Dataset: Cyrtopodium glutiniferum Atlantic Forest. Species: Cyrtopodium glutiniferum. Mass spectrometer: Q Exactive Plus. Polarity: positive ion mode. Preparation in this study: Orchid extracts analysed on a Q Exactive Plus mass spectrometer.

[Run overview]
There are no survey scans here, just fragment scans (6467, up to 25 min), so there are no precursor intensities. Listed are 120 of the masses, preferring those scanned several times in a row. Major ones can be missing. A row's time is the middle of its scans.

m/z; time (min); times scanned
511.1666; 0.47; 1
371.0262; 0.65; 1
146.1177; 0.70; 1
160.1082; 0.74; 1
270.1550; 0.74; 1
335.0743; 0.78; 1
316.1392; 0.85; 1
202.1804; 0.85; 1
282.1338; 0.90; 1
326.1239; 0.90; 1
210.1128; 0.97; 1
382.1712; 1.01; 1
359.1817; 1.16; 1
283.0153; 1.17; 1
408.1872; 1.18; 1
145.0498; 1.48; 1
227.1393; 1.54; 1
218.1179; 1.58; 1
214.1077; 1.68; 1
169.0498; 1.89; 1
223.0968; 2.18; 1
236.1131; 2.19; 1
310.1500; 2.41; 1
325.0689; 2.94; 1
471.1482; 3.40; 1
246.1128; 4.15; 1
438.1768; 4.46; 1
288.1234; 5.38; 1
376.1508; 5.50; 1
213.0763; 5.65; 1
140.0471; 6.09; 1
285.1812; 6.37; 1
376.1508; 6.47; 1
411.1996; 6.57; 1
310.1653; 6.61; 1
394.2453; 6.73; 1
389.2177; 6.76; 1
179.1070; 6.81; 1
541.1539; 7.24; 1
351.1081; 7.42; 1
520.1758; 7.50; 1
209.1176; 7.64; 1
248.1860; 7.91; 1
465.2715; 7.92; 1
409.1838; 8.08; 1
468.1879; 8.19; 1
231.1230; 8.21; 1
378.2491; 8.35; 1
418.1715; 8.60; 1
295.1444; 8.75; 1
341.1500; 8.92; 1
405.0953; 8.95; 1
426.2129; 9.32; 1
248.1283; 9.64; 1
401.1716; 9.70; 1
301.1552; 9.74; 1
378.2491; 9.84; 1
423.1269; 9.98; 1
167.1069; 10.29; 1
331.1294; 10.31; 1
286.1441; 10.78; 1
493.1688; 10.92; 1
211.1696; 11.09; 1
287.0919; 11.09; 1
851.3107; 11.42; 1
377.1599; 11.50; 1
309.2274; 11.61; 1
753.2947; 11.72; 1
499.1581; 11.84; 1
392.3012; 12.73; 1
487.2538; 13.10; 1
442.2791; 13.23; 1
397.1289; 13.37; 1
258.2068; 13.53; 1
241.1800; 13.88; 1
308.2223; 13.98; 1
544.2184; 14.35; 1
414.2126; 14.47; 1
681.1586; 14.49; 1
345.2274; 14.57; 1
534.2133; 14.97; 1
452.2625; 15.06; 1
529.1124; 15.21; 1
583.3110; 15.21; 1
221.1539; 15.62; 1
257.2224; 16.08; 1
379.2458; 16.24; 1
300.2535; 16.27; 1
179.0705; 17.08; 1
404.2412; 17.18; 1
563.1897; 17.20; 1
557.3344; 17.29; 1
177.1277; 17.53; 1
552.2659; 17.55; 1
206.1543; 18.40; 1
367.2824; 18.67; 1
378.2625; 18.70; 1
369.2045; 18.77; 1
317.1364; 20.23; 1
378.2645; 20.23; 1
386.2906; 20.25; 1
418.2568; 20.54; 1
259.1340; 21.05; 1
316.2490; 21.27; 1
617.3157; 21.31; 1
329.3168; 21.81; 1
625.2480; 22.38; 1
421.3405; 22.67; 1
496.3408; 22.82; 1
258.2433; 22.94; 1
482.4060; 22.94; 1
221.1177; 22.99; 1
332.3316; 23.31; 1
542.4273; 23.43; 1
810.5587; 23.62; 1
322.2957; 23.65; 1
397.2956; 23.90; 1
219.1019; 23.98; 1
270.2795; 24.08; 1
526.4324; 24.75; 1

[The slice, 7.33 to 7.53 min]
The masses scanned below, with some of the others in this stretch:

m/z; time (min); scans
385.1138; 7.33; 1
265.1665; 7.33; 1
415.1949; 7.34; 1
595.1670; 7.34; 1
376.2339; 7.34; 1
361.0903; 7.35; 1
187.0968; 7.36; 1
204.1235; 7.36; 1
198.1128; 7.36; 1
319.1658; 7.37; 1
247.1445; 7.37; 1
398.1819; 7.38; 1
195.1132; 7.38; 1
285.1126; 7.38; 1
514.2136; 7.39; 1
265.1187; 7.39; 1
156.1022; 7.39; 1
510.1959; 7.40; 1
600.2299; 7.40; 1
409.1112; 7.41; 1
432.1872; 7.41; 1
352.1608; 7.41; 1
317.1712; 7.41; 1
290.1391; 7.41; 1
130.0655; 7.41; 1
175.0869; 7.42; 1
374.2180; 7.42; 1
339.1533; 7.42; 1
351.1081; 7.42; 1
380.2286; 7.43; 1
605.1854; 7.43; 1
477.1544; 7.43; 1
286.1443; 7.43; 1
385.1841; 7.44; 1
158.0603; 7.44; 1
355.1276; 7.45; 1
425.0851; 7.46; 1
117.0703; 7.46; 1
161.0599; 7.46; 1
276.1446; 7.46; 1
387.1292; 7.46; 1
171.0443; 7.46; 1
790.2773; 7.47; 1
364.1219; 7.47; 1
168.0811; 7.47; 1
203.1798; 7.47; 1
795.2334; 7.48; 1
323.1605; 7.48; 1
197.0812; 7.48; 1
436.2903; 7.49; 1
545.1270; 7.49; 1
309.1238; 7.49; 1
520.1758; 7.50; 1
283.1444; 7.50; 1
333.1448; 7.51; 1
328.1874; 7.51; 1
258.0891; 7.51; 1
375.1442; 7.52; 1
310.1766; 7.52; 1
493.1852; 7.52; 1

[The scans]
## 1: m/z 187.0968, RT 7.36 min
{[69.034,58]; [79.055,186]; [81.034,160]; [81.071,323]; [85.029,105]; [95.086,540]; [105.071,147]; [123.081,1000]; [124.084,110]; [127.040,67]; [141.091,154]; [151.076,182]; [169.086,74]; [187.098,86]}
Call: Ion formula C9H15O4+; adduct and structure open.
Peak formulas, by exact mass:
69.034 = C4H5O+
79.055 = C6H7+
81.034 = C5H5O+
81.071 = C6H9+
85.029 = C4H5O2+
95.086 = C7H11+ loss of C2H4O4
105.071 = C8H9+
123.081 = C8H11O+ loss of CH2O2 + H2O
127.040 = C6H7O3+ loss of C3H8O
141.091 = C8H13O2+ loss of CH2O2
151.076 = C9H11O2+ loss of 2 H2O
169.086 = C9H13O3+ loss of H2O
187.098 = C9H15O4+ (precursor)

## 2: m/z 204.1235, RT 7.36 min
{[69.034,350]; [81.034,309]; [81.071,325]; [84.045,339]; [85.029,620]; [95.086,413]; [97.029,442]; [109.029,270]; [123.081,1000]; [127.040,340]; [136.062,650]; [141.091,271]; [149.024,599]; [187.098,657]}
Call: Ion formula probably C9H18NO4+.
Peak formulas, by exact mass:
69.034 = C4H5O+
81.034 = C5H5O+
81.071 = C6H9+
85.029 = C4H5O2+
95.086 = C7H11+
97.029 = C5H5O2+
109.029 = C6H5O2+
123.081 = C8H11O+
127.040 = C6H7O3+
141.091 = C8H13O2+ loss of CH5NO2
187.098 = C9H15O4+ loss of NH3

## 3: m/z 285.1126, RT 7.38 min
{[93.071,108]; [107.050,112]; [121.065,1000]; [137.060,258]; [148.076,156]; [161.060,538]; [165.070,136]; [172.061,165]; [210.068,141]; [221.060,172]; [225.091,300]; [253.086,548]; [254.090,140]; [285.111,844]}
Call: Mass differences fit CH4O to 253.086, C2H4O2 to 225.091. By mass alone: 148.076 C9H10NO+, 121.065 C8H9O+, 107.050 C7H7O+, 93.071 C7H9+.

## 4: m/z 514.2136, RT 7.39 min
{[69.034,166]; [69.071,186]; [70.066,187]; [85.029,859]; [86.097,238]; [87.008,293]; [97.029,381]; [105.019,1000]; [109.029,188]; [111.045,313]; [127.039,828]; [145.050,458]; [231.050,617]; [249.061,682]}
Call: Ion formula C20H36NO14+; adduct and structure open.
Peak formulas, by exact mass:
69.034 = C4H5O+
69.071 = C5H9+
85.029 = C4H5O2+
87.008 = C3H3O3+
97.029 = C5H5O2+
105.019 = C3H5O4+
109.029 = C6H5O2+
111.045 = C6H7O2+
127.039 = C6H7O3+
145.050 = C6H9O4+
231.050 = C9H11O7+
249.061 = C9H13O8+

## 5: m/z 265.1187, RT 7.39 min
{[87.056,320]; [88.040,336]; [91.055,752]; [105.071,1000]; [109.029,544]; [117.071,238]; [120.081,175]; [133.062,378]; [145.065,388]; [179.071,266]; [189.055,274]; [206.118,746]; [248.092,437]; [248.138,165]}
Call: Ion formula C13H17N2O4+; adduct and structure open.
Peak formulas, by exact mass:
87.056 = C3H7N2O+
88.040 = C3H6NO2+
91.055 = C7H7+
105.071 = C8H9+
109.029 = C6H5O2+
117.071 = C9H9+
120.081 = C8H10N+
133.062 = C4H9N2O3+
145.065 = C10H9O+
179.071 = C10H11O3+ loss of C3H6N2O
189.055 = C11H9O3+ loss of C2H8N2O
206.118 = C12H16NO2+ loss of CHNO2
248.092 = C13H14NO4+ loss of NH3

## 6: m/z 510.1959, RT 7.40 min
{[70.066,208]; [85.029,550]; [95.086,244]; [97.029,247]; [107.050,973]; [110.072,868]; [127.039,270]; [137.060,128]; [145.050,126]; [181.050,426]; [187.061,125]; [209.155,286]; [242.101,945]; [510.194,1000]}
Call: Ion formula probably C22H33NNaO11+. Another ion of the same compound would help confirm this.
Peak formulas, by exact mass:
70.066 = C4H8N+
85.029 = C4H5O2+
95.086 = C7H11+
97.029 = C5H5O2+
107.050 = C7H7O+
127.039 = C6H7O3+
137.060 = C8H9O2+
145.050 = C6H9O4+
181.050 = C9H9O4+
187.061 = C8H11O5+
209.155 = C13H21O2+
242.101 = C9H17NNaO5+
510.194 = C22H33NNaO11+ (precursor)

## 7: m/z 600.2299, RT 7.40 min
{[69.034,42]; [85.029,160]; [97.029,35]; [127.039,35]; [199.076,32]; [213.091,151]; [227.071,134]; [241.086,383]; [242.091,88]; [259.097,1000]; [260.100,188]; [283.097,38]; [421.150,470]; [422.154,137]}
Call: Ion C27H38NO14+, likely [M+NH4]+ of C27H34O14; structure open.
Peak formulas, by exact mass:
69.034 = C4H5O+
85.029 = C4H5O2+
213.091 = C14H13O2+
227.071 = C14H11O3+
241.086 = C15H13O3+
259.097 = C15H15O4+
421.150 = C21H25O9+

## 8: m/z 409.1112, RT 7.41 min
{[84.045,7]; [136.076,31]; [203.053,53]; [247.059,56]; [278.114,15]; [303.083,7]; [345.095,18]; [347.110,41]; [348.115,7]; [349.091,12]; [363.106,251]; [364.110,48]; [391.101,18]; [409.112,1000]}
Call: Ion C17H22NaO10+, likely [M+Na]+ of C17H22O10; structure open.
Peak formulas, by exact mass:
203.053 = C6H12NaO6+
247.059 = C11H12NaO5+
345.095 = C16H18NaO7+ loss of CH2O2 + H2O
349.091 = C15H18NaO8+ loss of C2H4O2
363.106 = C16H20NaO8+ loss of CH2O2
391.101 = C17H20NaO9+ loss of H2O
409.112 = C17H22NaO10+ (precursor)

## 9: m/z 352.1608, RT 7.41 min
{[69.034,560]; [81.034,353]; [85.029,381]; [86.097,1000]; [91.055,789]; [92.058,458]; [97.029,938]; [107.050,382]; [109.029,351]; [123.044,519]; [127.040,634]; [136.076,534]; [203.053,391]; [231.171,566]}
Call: Ion formula probably C14H26NO9+.
Ranked candidates for C14H25NO9 [M+H]+:
COC1OC(COC(=O)CNC(=O)OC(C)(C)C)C(O)C(O)C1O, p=0.18
none of these, p=0.82
Peak formulas, by exact mass:
69.034 = C4H5O+
81.034 = C5H5O+
85.029 = C4H5O2+
86.097 = C5H12N+
91.055 = C7H7+
97.029 = C5H5O2+
107.050 = C7H7O+
109.029 = C6H5O2+
123.044 = C7H7O2+
127.040 = C6H7O3+
136.076 = C8H10NO+

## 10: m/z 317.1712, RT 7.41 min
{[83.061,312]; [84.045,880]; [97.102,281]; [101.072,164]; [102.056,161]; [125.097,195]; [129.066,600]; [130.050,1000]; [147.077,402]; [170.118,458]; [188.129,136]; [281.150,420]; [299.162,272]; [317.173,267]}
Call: Ion C14H25N2O6+, likely [M+H]+ of C14H24N2O6; structure open. Class: Carboxylic acids and derivatives.
Ranked candidates for C14H24N2O6 [M+H]+:
NC(=O)CCC(NC(=O)CCCCCCCC(=O)O)C(=O)O (in silico), p=0.20
none of these, p=0.80
Peak formulas, by exact mass:
83.061 = C4H7N2+
84.045 = C4H6NO+
97.102 = C7H13+
101.072 = C4H9N2O+
102.056 = C4H8NO2+
125.097 = C8H13O+
129.066 = C5H9N2O2+
130.050 = C5H8NO3+
147.077 = C5H11N2O3+
170.118 = C9H16NO2+
188.129 = C9H18NO3+
281.150 = C14H21N2O4+ loss of 2 H2O
299.162 = C14H23N2O5+ loss of H2O
317.173 = C14H25N2O6+ (precursor)

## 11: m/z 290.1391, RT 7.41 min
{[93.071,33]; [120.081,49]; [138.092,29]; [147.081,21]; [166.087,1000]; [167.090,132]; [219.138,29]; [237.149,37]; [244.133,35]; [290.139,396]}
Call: Ion C16H20NO4+, likely [M+H]+ of C16H19NO4; structure open.
Peak formulas, by exact mass:
120.081 = C8H10N+
166.087 = C9H12NO2+
290.139 = C16H20NO4+ (precursor)

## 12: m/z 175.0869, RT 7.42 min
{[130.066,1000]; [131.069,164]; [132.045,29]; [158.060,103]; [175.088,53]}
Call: Tentatively indole-3-acetamide, NC(=O)Cc1c[nH]c2ccccc12 (C10H10N2O, [M+H]+). Class: Indoles and derivatives.
Ranked candidates for C10H10N2O [M+H]+:
indole-3-acetamide, NC(=O)Cc1c[nH]c2ccccc12, p=0.62
N-(1H-indol-3-ylmethyl)formamide, O=CNCc1c[nH]c2ccccc12, p=0.06
none of these, p=0.32
Peak formulas, by exact mass:
130.066 = C9H8N+ loss of CH3NO
158.060 = C10H8NO+ loss of NH3
175.088 = C10H11N2O+ (precursor)

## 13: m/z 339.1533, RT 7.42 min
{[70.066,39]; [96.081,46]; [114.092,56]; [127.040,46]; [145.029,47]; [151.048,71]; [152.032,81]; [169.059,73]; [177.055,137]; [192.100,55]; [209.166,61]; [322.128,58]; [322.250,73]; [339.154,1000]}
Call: Ion C14H24N2NaO6+, likely [M+Na]+ of C14H24N2O6; structure open. Class: Carboxylic acids and derivatives.
Peak formulas, by exact mass:
70.066 = C4H8N+
96.081 = C6H10N+
114.092 = C6H12NO+
127.040 = C6H7O3+
145.029 = C9H5O2+
151.048 = C5H8N2NaO2+
152.032 = C5H7NNaO3+
169.059 = C5H10N2NaO3+
177.055 = C10H9O3+
192.100 = C9H15NNaO2+
209.166 = C12H21N2O+
322.128 = C14H21NNaO6+ loss of NH3
339.154 = C14H24N2NaO6+ (precursor)

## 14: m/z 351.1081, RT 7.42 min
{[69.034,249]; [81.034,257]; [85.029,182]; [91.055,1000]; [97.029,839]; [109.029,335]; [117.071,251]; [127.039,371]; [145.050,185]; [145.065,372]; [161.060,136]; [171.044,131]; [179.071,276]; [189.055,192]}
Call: Ion formula C17H19O8+; adduct and structure open.
Peak formulas, by exact mass:
69.034 = C4H5O+
81.034 = C5H5O+
85.029 = C4H5O2+
91.055 = C7H7+
97.029 = C5H5O2+
109.029 = C6H5O2+
117.071 = C9H9+
127.039 = C6H7O3+
145.050 = C6H9O4+
145.065 = C10H9O+
161.060 = C10H9O2+
171.044 = C11H7O2+
179.071 = C10H11O3+
189.055 = C11H9O3+

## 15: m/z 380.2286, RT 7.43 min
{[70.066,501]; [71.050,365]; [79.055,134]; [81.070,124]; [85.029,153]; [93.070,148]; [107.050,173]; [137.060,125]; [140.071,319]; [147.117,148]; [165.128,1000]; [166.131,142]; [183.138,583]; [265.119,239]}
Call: Ion formula C17H34NO8+; adduct and structure open.
Peak formulas, by exact mass:
71.050 = C4H7O+
79.055 = C6H7+
81.070 = C6H9+
85.029 = C4H5O2+
93.070 = C7H9+
107.050 = C7H7O+
137.060 = C8H9O2+
147.117 = C11H15+
165.128 = C11H17O+
183.138 = C11H19O2+

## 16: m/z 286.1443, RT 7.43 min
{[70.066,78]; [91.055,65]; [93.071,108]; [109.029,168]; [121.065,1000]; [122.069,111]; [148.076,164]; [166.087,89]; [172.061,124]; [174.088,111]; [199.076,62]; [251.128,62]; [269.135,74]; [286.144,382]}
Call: Ion C17H20NO3+, likely [M+H]+ of C17H19NO3; structure open.
Peak formulas, by exact mass:
70.066 = C4H8N+
91.055 = C7H7+
93.071 = C7H9+
109.029 = C6H5O2+
121.065 = C8H9O+
148.076 = C9H10NO+
166.087 = C9H12NO2+
199.076 = C13H11O2+ loss of C4H9NO
286.144 = C17H20NO3+ (precursor)

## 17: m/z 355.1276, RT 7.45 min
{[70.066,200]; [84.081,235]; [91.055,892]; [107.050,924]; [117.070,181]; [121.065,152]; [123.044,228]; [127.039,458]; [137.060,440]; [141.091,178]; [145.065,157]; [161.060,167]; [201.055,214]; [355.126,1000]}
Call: Appears at about the same time as scan 10, and the two masses fit one molecule, C14H24N2O6, as [M+H]+ there and [M+K]+ here. From this scan alone: By mass alone: 127.039 C6H7O3+, 123.044 C7H7O2+, 121.065 C8H9O+, 117.070 C9H9+, 107.050 C7H7O+, 91.055 C7H7+, 84.081 C5H10N+.

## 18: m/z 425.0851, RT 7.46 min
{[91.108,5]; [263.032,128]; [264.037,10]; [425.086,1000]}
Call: Ion C17H22KO10+, likely [M+K]+ of C17H22O10; structure open. Another ion of the same compound would help confirm this.
Peak formulas, by exact mass:
263.032 = C11H12KO5+
425.086 = C17H22KO10+ (precursor)

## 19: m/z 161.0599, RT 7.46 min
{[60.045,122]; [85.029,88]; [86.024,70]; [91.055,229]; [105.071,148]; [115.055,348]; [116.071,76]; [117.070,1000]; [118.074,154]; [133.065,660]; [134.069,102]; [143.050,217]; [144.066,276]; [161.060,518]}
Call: Ion formula C10H9O2+; adduct and structure open.
Peak formulas, by exact mass:
85.029 = C4H5O2+ loss of C6H4
91.055 = C7H7+ loss of C3H2O2
105.071 = C8H9+ loss of C2O2
115.055 = C9H7+ loss of CH2O2
117.070 = C9H9+ loss of CO2
133.065 = C9H9O+ loss of CO
143.050 = C10H7O+ loss of H2O
161.060 = C10H9O2+ (precursor)

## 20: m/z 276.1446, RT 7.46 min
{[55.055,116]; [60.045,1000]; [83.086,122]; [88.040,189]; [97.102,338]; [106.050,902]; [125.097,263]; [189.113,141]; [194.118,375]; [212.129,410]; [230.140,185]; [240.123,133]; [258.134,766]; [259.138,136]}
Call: Ion C12H22NO6+, likely [M+H]+ of C12H21NO6; structure open.
Ranked candidates for C12H21NO6 [M+H]+:
O=C(O)CCCCCCCC(=O)NC(CO)C(=O)O (in silico), p=0.14
none of these, p=0.86
Peak formulas, by exact mass:
55.055 = C4H7+
60.045 = C2H6NO+
83.086 = C6H11+
88.040 = C3H6NO2+
97.102 = C7H13+
106.050 = C3H8NO3+
125.097 = C8H13O+
189.113 = C9H17O4+ loss of C3H5NO2
194.118 = C11H16NO2+
212.129 = C11H18NO3+ loss of CH2O2 + H2O
230.140 = C11H20NO4+ loss of CH2O2
240.123 = C12H18NO4+ loss of 2 H2O
258.134 = C12H20NO5+ loss of H2O

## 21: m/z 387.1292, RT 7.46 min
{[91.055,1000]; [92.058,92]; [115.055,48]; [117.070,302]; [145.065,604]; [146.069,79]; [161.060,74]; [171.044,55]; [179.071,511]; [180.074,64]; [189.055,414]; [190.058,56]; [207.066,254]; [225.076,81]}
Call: Elutes with scan 18, and together they fit one molecule, C17H22O10, as [M+K]+ there and [M+H]+ here. So this ion is probably C17H23O10+.
Peak formulas, by exact mass:
91.055 = C7H7+
115.055 = C9H7+
117.070 = C9H9+
145.065 = C10H9O+
161.060 = C10H9O2+
171.044 = C11H7O2+
179.071 = C10H11O3+
189.055 = C11H9O3+
207.066 = C11H11O4+
225.076 = C11H13O5+

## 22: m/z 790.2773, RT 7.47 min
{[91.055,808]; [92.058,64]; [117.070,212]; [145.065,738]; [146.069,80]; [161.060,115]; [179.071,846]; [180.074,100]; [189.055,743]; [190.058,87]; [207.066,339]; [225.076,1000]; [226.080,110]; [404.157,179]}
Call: Ion C34H48NO20+, likely [2M+NH4]+ of C17H22O10; structure open. Another ion of the same compound would help confirm this.
Peak formulas, by exact mass:
91.055 = C7H7+
117.070 = C9H9+
145.065 = C10H9O+
161.060 = C10H9O2+
179.071 = C10H11O3+
189.055 = C11H9O3+
207.066 = C11H11O4+
225.076 = C11H13O5+
404.157 = C17H26NO10+

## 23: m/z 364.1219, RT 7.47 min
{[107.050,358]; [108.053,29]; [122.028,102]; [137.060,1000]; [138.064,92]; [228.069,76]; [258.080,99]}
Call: Ion C18H22NO5S+, likely [M+H]+ of C18H21NO5S; structure open.
Peak formulas, by exact mass:
107.050 = C7H7O+
122.028 = C3H8NO2S+
137.060 = C8H9O2+
228.069 = C10H14NO3S+
258.080 = C11H16NO4S+

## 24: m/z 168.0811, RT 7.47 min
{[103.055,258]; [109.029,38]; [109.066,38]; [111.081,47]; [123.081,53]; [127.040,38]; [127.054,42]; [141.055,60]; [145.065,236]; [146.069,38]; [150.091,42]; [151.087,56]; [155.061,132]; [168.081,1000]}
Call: Unassigned.

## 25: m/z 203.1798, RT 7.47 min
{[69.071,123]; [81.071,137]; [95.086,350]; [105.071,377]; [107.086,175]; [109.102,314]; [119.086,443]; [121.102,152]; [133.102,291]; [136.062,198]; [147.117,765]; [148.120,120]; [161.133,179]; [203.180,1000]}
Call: Ion formula C15H23+; adduct and structure open.
Peak formulas, by exact mass:
69.071 = C5H9+
81.071 = C6H9+
95.086 = C7H11+
105.071 = C8H9+ loss of C7H14
107.086 = C8H11+ loss of C7H12
109.102 = C8H13+ loss of C7H10
119.086 = C9H11+ loss of C6H12
121.102 = C9H13+ loss of C6H10
133.102 = C10H13+ loss of C5H10
147.117 = C11H15+ loss of C4H8
161.133 = C12H17+ loss of C3H6
203.180 = C15H23+ (precursor)

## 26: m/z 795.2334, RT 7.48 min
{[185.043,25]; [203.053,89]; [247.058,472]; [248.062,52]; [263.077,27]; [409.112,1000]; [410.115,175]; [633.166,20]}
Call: Comes out with scan 18, and together they fit one molecule, C17H22O10, as [M+K]+ there and [2M+Na]+ here. That would make the ion C34H44NaO20+.
Peak formulas, by exact mass:
203.053 = C6H12NaO6+
247.058 = C11H12NaO5+
409.112 = C17H22NaO10+

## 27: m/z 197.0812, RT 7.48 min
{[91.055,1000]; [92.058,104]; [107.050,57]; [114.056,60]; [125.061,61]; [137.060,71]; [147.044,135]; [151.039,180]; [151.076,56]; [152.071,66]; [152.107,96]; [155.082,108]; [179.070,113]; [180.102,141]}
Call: Ion formula C10H13O4+; adduct and structure open. May be an in-source fragment.
Peak formulas, by exact mass:
91.055 = C7H7+
107.050 = C7H7O+ loss of C3H6O3
125.061 = C7H9O2+ loss of C3H4O2
137.060 = C8H9O2+ loss of C2H4O2
147.044 = C9H7O2+
151.039 = C8H7O3+ loss of C2H6O
151.076 = C9H11O2+ loss of CH2O2

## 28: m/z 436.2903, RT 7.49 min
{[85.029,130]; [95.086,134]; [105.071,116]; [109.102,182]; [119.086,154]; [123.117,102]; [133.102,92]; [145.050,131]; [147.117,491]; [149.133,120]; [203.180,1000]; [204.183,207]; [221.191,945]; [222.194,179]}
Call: Ion C21H42NO8+, likely [M+NH4]+ of C21H38O8; structure open. Class: Prenol lipids.
Peak formulas, by exact mass:
85.029 = C4H5O2+
95.086 = C7H11+
105.071 = C8H9+
109.102 = C8H13+
119.086 = C9H11+
123.117 = C9H15+
133.102 = C10H13+
145.050 = C6H9O4+
147.117 = C11H15+
149.133 = C11H17+
203.180 = C15H23+
221.191 = C15H25O+

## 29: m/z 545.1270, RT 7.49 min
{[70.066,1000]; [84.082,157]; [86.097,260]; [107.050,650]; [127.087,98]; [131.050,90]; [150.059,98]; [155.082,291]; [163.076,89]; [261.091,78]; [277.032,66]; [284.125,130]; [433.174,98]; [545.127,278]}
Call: By mass alone: 155.082 C7H11N2O2+, 107.050 C7H7O+, 86.097 C5H12N+, 84.082 C5H10N+.

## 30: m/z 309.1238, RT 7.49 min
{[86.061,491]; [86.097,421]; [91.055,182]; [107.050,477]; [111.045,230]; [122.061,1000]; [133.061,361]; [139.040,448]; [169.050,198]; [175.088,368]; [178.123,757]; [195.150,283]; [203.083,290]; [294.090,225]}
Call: Ion formula probably C18H17N2O3+. Another ion of the same compound would help confirm this.
Peak formulas, by exact mass:
86.061 = C4H8NO+
91.055 = C7H7+
107.050 = C7H7O+
111.045 = C6H7O2+
122.061 = C7H8NO+
133.061 = C4H9N2O3+
139.040 = C7H7O3+
175.088 = C10H11N2O+
203.083 = C11H11N2O2+

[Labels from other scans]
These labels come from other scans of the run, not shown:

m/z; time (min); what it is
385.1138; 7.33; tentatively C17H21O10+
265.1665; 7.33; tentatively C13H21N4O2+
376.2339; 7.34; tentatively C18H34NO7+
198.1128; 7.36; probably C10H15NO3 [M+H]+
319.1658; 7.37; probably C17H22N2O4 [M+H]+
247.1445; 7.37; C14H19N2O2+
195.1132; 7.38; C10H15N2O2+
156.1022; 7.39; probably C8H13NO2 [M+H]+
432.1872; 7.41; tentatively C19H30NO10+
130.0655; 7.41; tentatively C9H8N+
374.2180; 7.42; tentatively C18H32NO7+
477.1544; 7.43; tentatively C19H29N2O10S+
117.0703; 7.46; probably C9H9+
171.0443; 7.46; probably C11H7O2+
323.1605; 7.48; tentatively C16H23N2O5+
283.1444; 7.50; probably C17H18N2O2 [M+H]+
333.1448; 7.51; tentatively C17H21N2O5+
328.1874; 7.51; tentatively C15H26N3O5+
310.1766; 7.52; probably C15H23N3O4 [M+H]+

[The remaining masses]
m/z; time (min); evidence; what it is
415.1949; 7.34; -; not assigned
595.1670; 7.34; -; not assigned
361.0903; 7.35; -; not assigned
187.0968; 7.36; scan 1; C9H15O4+
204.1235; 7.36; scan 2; tentatively C9H18NO4+
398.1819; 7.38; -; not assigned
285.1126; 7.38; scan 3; not assigned
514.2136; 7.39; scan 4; C20H36NO14+
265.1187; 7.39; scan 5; C13H17N2O4+
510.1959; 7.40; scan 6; tentatively C22H33NNaO11+
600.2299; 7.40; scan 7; probably C27H34O14 [M+NH4]+
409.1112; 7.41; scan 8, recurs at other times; probably C17H22O10 [M+Na]+ (perhaps background, or a peak's tail)
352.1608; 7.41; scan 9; tentatively C14H26NO9+
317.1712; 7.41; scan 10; probably C14H24N2O6 [M+H]+
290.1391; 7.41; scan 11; probably C16H19NO4 [M+H]+
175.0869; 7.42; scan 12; tentatively indole-3-acetamide, C10H10N2O [M+H]+
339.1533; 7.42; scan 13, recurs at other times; probably C14H24N2O6 [M+Na]+ (perhaps background, or a peak's tail)
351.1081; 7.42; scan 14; C17H19O8+
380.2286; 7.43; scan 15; C17H34NO8+
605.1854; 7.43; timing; probably [M+Na]+ of the molecule that gives 600.2299 (C27H34O14)
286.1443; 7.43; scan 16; probably C17H19NO3 [M+H]+
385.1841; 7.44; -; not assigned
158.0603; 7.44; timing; probably [M+H-NH3]+ of the molecule that gives 175.0869 (tentatively indole-3-acetamide)
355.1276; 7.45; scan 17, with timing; probably [M+K]+ of the molecule that gives 317.1712 (C14H24N2O6)
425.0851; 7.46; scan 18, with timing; probably [M+K]+ of the molecule that gives 387.1292 (C17H22O10)
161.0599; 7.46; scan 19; C10H9O2+
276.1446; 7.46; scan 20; probably C12H21NO6 [M+H]+
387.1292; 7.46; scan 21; probably C17H22O10 [M+H]+
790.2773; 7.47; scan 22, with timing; probably [2M+NH4]+ of the molecule that gives 387.1292 (C17H22O10)
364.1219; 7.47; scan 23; probably C18H21NO5S [M+H]+
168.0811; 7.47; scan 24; not assigned
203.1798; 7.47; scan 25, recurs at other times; C15H23+ (perhaps background, or a peak's tail)
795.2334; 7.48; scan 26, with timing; probably [2M+Na]+ of the molecule that gives 387.1292 (C17H22O10)
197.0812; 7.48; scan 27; C10H13O4+
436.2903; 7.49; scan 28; probably C21H38O8 [M+NH4]+
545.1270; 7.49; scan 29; not assigned
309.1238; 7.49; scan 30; tentatively C18H17N2O3+
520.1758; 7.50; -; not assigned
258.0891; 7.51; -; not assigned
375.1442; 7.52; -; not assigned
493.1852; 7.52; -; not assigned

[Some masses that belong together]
- At 7.40 min, 2 masses probably come from one molecule, C27H34O14: 600.2299 [M+NH4]+ and 605.1854 [M+Na]+.
- At 7.41 min, 2 masses probably come from one molecule, C14H24N2O6: 317.1712 [M+H]+ and 355.1276 [M+K]+.
- At 7.42 min, 2 masses probably come from one molecule, tentatively indole-3-acetamide (C10H10N2O): 175.0869 [M+H]+ and 158.0603 [M+H-NH3]+.
- At 7.46 min, 4 masses probably come from one molecule, C17H22O10: 387.1292 [M+H]+, 425.0851 [M+K]+, 795.2334 [2M+Na]+ and 790.2773 [2M+NH4]+.